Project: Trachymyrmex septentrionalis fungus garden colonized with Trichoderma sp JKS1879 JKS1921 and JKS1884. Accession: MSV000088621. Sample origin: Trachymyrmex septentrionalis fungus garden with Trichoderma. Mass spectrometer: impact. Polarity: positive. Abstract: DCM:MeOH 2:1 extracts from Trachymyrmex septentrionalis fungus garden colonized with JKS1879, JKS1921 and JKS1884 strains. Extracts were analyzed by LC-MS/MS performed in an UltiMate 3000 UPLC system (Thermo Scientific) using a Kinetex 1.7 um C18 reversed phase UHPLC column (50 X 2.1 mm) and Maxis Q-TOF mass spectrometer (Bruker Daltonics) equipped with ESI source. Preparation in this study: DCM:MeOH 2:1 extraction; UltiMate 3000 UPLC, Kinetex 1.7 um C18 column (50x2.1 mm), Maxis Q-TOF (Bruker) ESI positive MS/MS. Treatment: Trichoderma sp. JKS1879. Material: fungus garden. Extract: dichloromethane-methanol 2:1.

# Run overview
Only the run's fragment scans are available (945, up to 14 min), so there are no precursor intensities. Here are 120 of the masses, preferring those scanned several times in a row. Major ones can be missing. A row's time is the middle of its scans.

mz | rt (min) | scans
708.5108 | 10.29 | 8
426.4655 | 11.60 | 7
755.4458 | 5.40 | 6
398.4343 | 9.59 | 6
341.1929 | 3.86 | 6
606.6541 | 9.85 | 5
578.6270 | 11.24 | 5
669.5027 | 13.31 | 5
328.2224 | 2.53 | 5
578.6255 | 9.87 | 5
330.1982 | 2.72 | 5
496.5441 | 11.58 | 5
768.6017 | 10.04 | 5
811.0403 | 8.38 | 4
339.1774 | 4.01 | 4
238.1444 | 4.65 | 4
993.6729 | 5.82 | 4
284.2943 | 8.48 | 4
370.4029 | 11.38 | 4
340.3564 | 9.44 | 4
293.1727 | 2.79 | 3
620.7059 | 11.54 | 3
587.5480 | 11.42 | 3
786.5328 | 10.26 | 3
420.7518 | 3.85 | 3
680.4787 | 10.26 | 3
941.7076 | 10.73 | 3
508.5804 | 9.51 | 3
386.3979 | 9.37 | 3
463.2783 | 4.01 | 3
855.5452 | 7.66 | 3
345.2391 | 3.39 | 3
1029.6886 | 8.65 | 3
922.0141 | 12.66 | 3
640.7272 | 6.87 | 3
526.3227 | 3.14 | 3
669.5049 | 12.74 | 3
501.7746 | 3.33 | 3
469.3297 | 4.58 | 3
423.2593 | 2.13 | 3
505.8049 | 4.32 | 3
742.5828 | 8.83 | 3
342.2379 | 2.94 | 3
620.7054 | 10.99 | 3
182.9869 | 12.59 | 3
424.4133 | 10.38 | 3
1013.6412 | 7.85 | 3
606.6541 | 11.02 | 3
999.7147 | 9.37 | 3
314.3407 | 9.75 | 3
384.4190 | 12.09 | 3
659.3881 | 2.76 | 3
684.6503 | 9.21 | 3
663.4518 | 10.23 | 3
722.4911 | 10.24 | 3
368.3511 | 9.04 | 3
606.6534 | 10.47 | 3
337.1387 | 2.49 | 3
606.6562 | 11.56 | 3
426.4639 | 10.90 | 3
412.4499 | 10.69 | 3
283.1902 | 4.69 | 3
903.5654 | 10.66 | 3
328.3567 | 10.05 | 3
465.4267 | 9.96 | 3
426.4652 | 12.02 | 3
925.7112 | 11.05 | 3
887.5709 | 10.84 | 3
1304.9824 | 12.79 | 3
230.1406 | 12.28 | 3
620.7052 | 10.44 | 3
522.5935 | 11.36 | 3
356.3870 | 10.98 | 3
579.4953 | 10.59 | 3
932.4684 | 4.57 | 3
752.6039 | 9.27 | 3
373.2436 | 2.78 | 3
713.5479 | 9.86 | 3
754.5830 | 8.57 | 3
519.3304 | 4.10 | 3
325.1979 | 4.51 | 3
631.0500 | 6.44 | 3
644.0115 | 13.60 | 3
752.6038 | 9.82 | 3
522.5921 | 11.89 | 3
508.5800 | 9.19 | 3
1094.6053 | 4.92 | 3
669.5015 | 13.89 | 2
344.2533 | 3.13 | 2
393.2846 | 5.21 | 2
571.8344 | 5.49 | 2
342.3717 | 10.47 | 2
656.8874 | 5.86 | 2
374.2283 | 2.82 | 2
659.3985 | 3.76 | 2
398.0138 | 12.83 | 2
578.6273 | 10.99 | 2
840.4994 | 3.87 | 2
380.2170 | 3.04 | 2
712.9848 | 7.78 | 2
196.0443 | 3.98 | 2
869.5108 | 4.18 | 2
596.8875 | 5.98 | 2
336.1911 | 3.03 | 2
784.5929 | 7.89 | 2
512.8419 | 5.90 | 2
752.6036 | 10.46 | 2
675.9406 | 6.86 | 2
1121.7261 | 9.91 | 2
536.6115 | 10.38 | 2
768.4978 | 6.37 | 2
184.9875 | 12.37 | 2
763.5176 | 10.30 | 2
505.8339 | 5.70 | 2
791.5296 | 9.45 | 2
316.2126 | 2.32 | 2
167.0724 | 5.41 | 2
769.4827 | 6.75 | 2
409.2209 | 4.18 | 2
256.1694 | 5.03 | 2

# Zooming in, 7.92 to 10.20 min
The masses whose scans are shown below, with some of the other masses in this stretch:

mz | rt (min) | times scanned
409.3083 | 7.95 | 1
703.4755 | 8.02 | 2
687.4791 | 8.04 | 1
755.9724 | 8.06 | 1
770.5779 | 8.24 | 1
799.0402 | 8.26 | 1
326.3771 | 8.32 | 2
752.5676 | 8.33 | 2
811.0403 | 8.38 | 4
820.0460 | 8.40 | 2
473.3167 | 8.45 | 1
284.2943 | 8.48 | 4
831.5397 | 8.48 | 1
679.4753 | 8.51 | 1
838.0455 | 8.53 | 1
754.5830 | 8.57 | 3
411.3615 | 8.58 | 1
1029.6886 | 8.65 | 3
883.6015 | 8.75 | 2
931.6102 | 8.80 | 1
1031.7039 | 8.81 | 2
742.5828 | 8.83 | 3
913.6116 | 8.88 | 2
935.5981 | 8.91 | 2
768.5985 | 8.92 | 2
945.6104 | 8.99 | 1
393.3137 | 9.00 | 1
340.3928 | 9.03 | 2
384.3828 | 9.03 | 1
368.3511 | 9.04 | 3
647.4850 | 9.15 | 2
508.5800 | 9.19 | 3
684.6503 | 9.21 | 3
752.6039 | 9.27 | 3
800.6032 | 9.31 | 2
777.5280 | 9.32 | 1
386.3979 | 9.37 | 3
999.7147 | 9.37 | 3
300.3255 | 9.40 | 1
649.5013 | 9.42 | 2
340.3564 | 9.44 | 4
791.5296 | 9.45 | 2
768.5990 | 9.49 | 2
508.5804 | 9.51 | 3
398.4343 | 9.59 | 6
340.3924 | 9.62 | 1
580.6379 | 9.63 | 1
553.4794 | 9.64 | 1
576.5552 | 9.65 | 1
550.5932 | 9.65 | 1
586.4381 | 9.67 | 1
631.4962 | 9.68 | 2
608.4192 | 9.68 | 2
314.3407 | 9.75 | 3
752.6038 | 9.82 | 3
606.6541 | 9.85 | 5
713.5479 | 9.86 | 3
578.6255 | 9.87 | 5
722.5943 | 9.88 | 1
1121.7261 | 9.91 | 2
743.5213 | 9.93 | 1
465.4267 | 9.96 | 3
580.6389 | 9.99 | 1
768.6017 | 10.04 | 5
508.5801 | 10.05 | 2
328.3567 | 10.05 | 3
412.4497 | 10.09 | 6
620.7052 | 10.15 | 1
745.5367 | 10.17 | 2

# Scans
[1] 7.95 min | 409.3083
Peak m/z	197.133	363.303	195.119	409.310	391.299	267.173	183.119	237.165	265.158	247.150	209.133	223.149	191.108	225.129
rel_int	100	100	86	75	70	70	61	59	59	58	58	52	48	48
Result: Ion formula C28H41O2+; adduct and structure open.
Fragment ions: 409.310 C28H41O2+ precursor; 391.299 C28H39O+ loss of H2O; 265.158 C19H21O+ loss of C9H20O; 237.165 C18H21+ loss of C10H20O2; 225.129 C16H17O+ loss of C12H24O; 223.149 C17H19+ loss of C11H22O2; 209.133 C16H17+; 197.133 C15H17+; 195.119 C15H15+; 191.108 C12H15O2+; 183.119 C14H15+

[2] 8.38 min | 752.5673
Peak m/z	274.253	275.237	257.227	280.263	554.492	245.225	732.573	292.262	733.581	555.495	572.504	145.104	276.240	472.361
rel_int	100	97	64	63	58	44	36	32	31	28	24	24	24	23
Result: Probably HexCer 37:4;O3, C43H77NO9, as [M+H]+.
Fragment ions: 472.361 C30H48O4+•; 280.263 C18H34NO+; 275.237 C19H31O+; 274.253 C19H32N+; 257.227 C19H29+

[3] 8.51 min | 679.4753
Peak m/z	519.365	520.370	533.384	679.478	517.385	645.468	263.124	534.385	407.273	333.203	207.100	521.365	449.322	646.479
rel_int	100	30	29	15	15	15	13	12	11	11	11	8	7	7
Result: Best ion formula, uncertain: C37H68NaO9+.
Fragment ions: 679.478 C37H68NaO9+ precursor; 533.384 C30H54NaO6+ loss of C7H14O3; 519.365 C29H52NaO6+ loss of C8H16O3; 517.385 C30H54NaO5+ loss of C7H14O4; 333.203 C18H30NaO4+; 207.100 C10H16NaO3+

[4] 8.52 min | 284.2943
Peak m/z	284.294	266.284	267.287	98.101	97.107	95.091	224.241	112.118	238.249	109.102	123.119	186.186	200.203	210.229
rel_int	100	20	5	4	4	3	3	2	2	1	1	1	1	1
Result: Ion formula C18H38NO+; adduct and structure open. This scan alone may not settle the call.

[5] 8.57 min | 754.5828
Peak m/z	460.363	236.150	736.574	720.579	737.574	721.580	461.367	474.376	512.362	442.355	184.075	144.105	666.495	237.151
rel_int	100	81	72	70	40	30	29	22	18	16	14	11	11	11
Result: Ion C43H80NO9+, likely [M+H]+ of C43H79NO9; structure open. Likely class: Sphingolipids. This scan alone may not settle the call.
Fragment ions: 736.574 C43H78NO8+ loss of H2O; 666.495 C38H68NO8+ loss of C5H12O; 512.362 C28H50NO7+; 474.376 C30H50O4+•; 460.363 C25H50NO6+; 442.355 C25H48NO5+; 236.150 C10H22NO5+

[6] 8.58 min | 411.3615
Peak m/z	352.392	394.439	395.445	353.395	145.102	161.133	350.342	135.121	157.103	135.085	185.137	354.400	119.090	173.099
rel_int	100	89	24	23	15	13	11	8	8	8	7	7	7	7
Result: Ion formula C29H47O+; adduct and structure open. This scan alone may not settle the call. Some main peaks are unassigned, so the spectrum may be mixed.

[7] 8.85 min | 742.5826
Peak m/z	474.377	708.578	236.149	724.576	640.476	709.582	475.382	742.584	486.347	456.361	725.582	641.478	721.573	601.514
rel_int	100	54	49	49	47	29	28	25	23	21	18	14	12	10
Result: Best ion formula, uncertain: C42H80NO9+. This scan alone may not settle the call.

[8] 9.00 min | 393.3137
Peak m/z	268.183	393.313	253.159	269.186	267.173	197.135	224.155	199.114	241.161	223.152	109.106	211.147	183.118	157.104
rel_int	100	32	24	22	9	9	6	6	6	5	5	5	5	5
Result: Best ion formula, uncertain: C28H41O+. This scan alone may not settle the call.
Possible structures (probability): Ergosta-4,6,8(14),22-tetraen-3-one, CC(C)C(C)C=CC(C)C1CCC2=C3C=CC4=CC(=O)CCC4(C)C3CCC21C as [M+H]+ 0.18; Ergosterol peroxide, CC(C)C(C)C=CC(C)C1CCC2C1(C)CCC1C23C=CC2(CC(O)CCC12C)OO3 as [M+H-2H2O]+ 0.15; something else 0.67
Fragment ions: 393.313 C28H41O+ precursor; 268.183 C19H24O+•; 253.159 C18H21O+ loss of C10H20; 241.161 C17H21O+ loss of C11H20; 199.114 C14H15O+ loss of C14H26; 183.118 C14H15+

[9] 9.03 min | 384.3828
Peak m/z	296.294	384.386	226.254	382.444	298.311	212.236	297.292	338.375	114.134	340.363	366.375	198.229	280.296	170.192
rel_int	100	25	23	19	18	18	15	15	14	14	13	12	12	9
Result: Ion formula C24H50NO2+; adduct and structure open.
Fragment ions: 384.386 C24H50NO2+ precursor; 366.375 C24H48NO+ loss of H2O; 298.311 C19H40NO+ loss of C5H10O; 296.294 C19H38NO+ loss of C5H12O; 226.254 C15H32N+ loss of C9H18O2; 170.192 C11H24N+

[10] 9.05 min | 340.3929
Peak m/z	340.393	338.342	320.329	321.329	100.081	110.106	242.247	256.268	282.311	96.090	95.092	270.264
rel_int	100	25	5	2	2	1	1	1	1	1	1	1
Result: Best ion formula, uncertain: C23H50N+. This scan alone may not settle the call.

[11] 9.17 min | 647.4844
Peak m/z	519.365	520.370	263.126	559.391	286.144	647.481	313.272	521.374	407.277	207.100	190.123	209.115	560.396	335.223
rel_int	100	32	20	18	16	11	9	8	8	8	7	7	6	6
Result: No confident formula. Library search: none.

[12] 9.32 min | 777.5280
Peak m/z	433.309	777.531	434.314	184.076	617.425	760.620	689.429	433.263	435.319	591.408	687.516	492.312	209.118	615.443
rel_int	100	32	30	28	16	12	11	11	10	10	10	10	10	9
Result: Best ion formula, uncertain: C43H78KO9+. This ion alone may not settle the call.
Fragment ions: 777.531 C43H78KO9+ precursor; 617.425 C35H62KO6+ loss of C8H16O3; 615.443 C36H64KO5+ loss of C7H14O4; 591.408 C33H60KO6+ loss of C10H18O3; 433.309 C25H46KO3+; 209.118 C12H17O3+

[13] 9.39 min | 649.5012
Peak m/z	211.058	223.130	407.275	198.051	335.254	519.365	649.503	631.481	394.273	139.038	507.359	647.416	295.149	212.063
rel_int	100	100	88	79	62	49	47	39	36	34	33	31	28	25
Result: Best ion formula, uncertain: C37H70NaO7+.
Fragment ions: 649.503 C37H70NaO7+ precursor; 519.365 C29H52NaO6+ loss of C8H18O; 223.130 C11H20NaO3+; 211.058 C8H12NaO5+

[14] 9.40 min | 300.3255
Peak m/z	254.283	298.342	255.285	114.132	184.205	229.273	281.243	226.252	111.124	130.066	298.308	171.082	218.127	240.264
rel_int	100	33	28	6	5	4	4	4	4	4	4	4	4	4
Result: Ion formula C19H42NO+; adduct and structure open. This scan alone may not settle the call.

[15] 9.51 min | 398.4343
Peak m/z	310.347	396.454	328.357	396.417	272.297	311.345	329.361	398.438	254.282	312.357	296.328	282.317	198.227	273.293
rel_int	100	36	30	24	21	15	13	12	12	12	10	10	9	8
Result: Best ion formula, uncertain: C26H56NO+.
Fragment ions: 398.438 C26H56NO+ precursor; 328.357 C21H46NO+ loss of C5H10; 310.347 C21H44N+ loss of C5H12O; 282.317 C19H40N+ loss of C7H16O; 272.297 C17H38NO+ loss of C9H18

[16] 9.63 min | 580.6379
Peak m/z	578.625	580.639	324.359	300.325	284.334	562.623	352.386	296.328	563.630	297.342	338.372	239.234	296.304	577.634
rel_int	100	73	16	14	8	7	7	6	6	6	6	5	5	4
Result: Best ion formula, uncertain: C39H82NO+.

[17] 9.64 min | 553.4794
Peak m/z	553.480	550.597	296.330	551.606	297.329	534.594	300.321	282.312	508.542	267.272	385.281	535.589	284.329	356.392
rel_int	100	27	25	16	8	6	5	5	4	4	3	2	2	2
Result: Best ion formula, uncertain: C32H66NaO5+. This ion alone may not settle the call.

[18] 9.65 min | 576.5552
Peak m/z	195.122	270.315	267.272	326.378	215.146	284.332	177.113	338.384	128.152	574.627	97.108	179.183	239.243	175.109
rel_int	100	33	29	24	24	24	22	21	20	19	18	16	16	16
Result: Best ion formula, uncertain: C34H74NO5+. This scan alone may not settle the call.

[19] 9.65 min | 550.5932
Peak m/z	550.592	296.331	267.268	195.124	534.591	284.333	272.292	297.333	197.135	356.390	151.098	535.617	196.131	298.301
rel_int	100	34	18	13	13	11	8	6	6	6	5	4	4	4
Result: Best ion formula, uncertain: C37H76NO+. This scan alone may not settle the call.

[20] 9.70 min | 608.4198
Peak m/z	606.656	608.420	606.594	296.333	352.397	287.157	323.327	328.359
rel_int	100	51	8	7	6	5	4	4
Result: Best ion formula, uncertain: C36H60NNaO3P+. This ion alone may not settle the call.

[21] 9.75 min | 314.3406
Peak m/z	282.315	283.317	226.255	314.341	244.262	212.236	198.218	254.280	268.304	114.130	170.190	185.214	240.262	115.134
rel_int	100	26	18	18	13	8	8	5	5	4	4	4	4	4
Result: Neutral losses: CH4O to 282.315. Tentative formulas, best first: C20H44NO+ 0.30. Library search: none.

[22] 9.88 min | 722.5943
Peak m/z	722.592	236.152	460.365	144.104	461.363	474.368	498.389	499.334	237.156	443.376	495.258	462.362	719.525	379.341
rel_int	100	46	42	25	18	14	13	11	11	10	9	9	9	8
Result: Lipid: DGTS 33:2 (C43H79NO7, [M+H]+). Only the total of carbons and double bonds is known.
Fragment ions: 722.592 C43H80NO7+ precursor; 462.362 C28H48NO4+; 461.363 C29H49O4+; 460.365 C25H50NO6+; 443.376 C26H51O5+; 379.341 C28H43+; 236.152 C10H22NO5+; 144.104 C7H14NO2+

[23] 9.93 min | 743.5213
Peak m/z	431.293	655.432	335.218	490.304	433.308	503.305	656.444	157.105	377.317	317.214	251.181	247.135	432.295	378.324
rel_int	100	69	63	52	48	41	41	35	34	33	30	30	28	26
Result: Tentative formulas, best first: C43H71N2O8+ 0.21. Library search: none.

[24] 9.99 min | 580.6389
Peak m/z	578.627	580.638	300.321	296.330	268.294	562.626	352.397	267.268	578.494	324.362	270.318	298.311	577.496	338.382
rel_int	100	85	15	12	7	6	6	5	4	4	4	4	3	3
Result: Best ion formula, uncertain: C39H82NO+.

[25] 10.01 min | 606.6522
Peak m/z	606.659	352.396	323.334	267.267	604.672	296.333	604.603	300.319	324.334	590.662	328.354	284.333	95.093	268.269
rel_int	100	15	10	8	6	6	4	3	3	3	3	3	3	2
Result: Likely siloxane background ion. This scan alone may not settle the call.

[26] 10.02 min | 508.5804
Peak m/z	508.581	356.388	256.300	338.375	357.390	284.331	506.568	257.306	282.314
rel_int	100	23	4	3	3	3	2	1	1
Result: Ion formula C35H74N+; adduct and structure open. This scan alone may not settle the call.

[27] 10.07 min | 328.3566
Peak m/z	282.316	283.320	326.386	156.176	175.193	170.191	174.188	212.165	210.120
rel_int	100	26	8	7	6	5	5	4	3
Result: Best ion formula, uncertain: C21H46NO+. This spectrum alone may not be enough to confirm it.
Fragment ions: 282.316 C19H40N+ loss of C2H6O; 170.191 C11H24N+ loss of C10H22O; 156.176 C10H22N+ loss of C11H24O

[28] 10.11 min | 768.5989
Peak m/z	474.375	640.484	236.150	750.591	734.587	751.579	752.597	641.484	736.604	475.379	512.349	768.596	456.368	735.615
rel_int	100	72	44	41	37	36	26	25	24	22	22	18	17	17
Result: Neutral losses: NH3 to 751.579, H2O to 750.591. No confident formula. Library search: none.

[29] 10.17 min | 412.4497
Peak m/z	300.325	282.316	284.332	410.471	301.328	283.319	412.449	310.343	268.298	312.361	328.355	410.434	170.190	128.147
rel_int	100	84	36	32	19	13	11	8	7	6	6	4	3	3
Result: Best ion formula, uncertain: C27H58NO+. This scan alone may not settle the call.
Fragment ions: 412.449 C27H58NO+ precursor; 300.325 C19H42NO+ loss of C8H16; 284.332 C19H42N+ loss of C8H16O; 282.316 C19H40N+ loss of C8H18O

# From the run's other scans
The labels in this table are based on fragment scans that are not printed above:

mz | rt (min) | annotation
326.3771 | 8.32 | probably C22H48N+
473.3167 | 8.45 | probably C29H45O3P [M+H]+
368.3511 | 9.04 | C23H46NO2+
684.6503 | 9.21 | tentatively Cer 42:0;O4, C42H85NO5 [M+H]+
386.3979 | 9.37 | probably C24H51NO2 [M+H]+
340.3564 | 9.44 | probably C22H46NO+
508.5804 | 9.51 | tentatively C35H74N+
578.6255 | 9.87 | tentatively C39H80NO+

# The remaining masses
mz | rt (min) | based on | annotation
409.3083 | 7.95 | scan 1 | C28H41O2+
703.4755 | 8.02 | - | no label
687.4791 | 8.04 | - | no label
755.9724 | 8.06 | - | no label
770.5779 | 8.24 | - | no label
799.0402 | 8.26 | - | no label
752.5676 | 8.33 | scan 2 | likely HexCer 37:4;O3, C43H77NO9 [M+H]+
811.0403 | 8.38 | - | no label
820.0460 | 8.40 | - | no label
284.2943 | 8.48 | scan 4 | probably C18H38NO+
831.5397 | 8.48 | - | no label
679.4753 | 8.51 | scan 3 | tentatively C37H68NaO9+
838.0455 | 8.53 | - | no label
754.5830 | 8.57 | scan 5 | probably C43H79NO9 [M+H]+
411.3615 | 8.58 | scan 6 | probably C29H47O+ (the spectrum may be mixed)
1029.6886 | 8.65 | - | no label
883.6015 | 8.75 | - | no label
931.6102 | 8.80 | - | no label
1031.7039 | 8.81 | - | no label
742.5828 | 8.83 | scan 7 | tentatively C42H80NO9+
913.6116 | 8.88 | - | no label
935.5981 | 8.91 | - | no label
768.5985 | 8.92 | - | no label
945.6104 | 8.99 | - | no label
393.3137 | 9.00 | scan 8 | tentatively C28H41O+
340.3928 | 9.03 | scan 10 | tentatively C23H50N+
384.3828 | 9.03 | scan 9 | C24H50NO2+
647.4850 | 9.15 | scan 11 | no label
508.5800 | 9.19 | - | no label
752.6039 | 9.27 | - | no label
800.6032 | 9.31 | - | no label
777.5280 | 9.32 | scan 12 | tentatively C43H78KO9+
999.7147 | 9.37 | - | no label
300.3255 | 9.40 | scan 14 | probably C19H42NO+
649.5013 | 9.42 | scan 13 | tentatively C37H70NaO7+
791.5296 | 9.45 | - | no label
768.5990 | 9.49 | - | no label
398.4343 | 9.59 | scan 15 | tentatively C26H56NO+
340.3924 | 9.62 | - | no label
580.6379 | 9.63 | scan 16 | tentatively C39H82NO+
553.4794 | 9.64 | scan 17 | tentatively C32H66NaO5+
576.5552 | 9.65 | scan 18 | tentatively C34H74NO5+
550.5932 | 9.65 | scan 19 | tentatively C37H76NO+
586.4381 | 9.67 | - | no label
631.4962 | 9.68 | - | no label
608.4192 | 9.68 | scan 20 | tentatively C36H60NNaO3P+
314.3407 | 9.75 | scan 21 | no label
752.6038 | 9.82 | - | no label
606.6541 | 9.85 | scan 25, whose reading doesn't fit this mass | no label
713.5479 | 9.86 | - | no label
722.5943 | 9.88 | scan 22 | DGTS 33:2, C43H79NO7 [M+H]+
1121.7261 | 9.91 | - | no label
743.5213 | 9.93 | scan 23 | no label
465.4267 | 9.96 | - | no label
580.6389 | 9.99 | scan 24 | tentatively C39H82NO+
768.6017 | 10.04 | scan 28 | no label
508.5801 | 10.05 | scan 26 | probably C35H74N+
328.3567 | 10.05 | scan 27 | tentatively C21H46NO+
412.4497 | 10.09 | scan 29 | tentatively C27H58NO+
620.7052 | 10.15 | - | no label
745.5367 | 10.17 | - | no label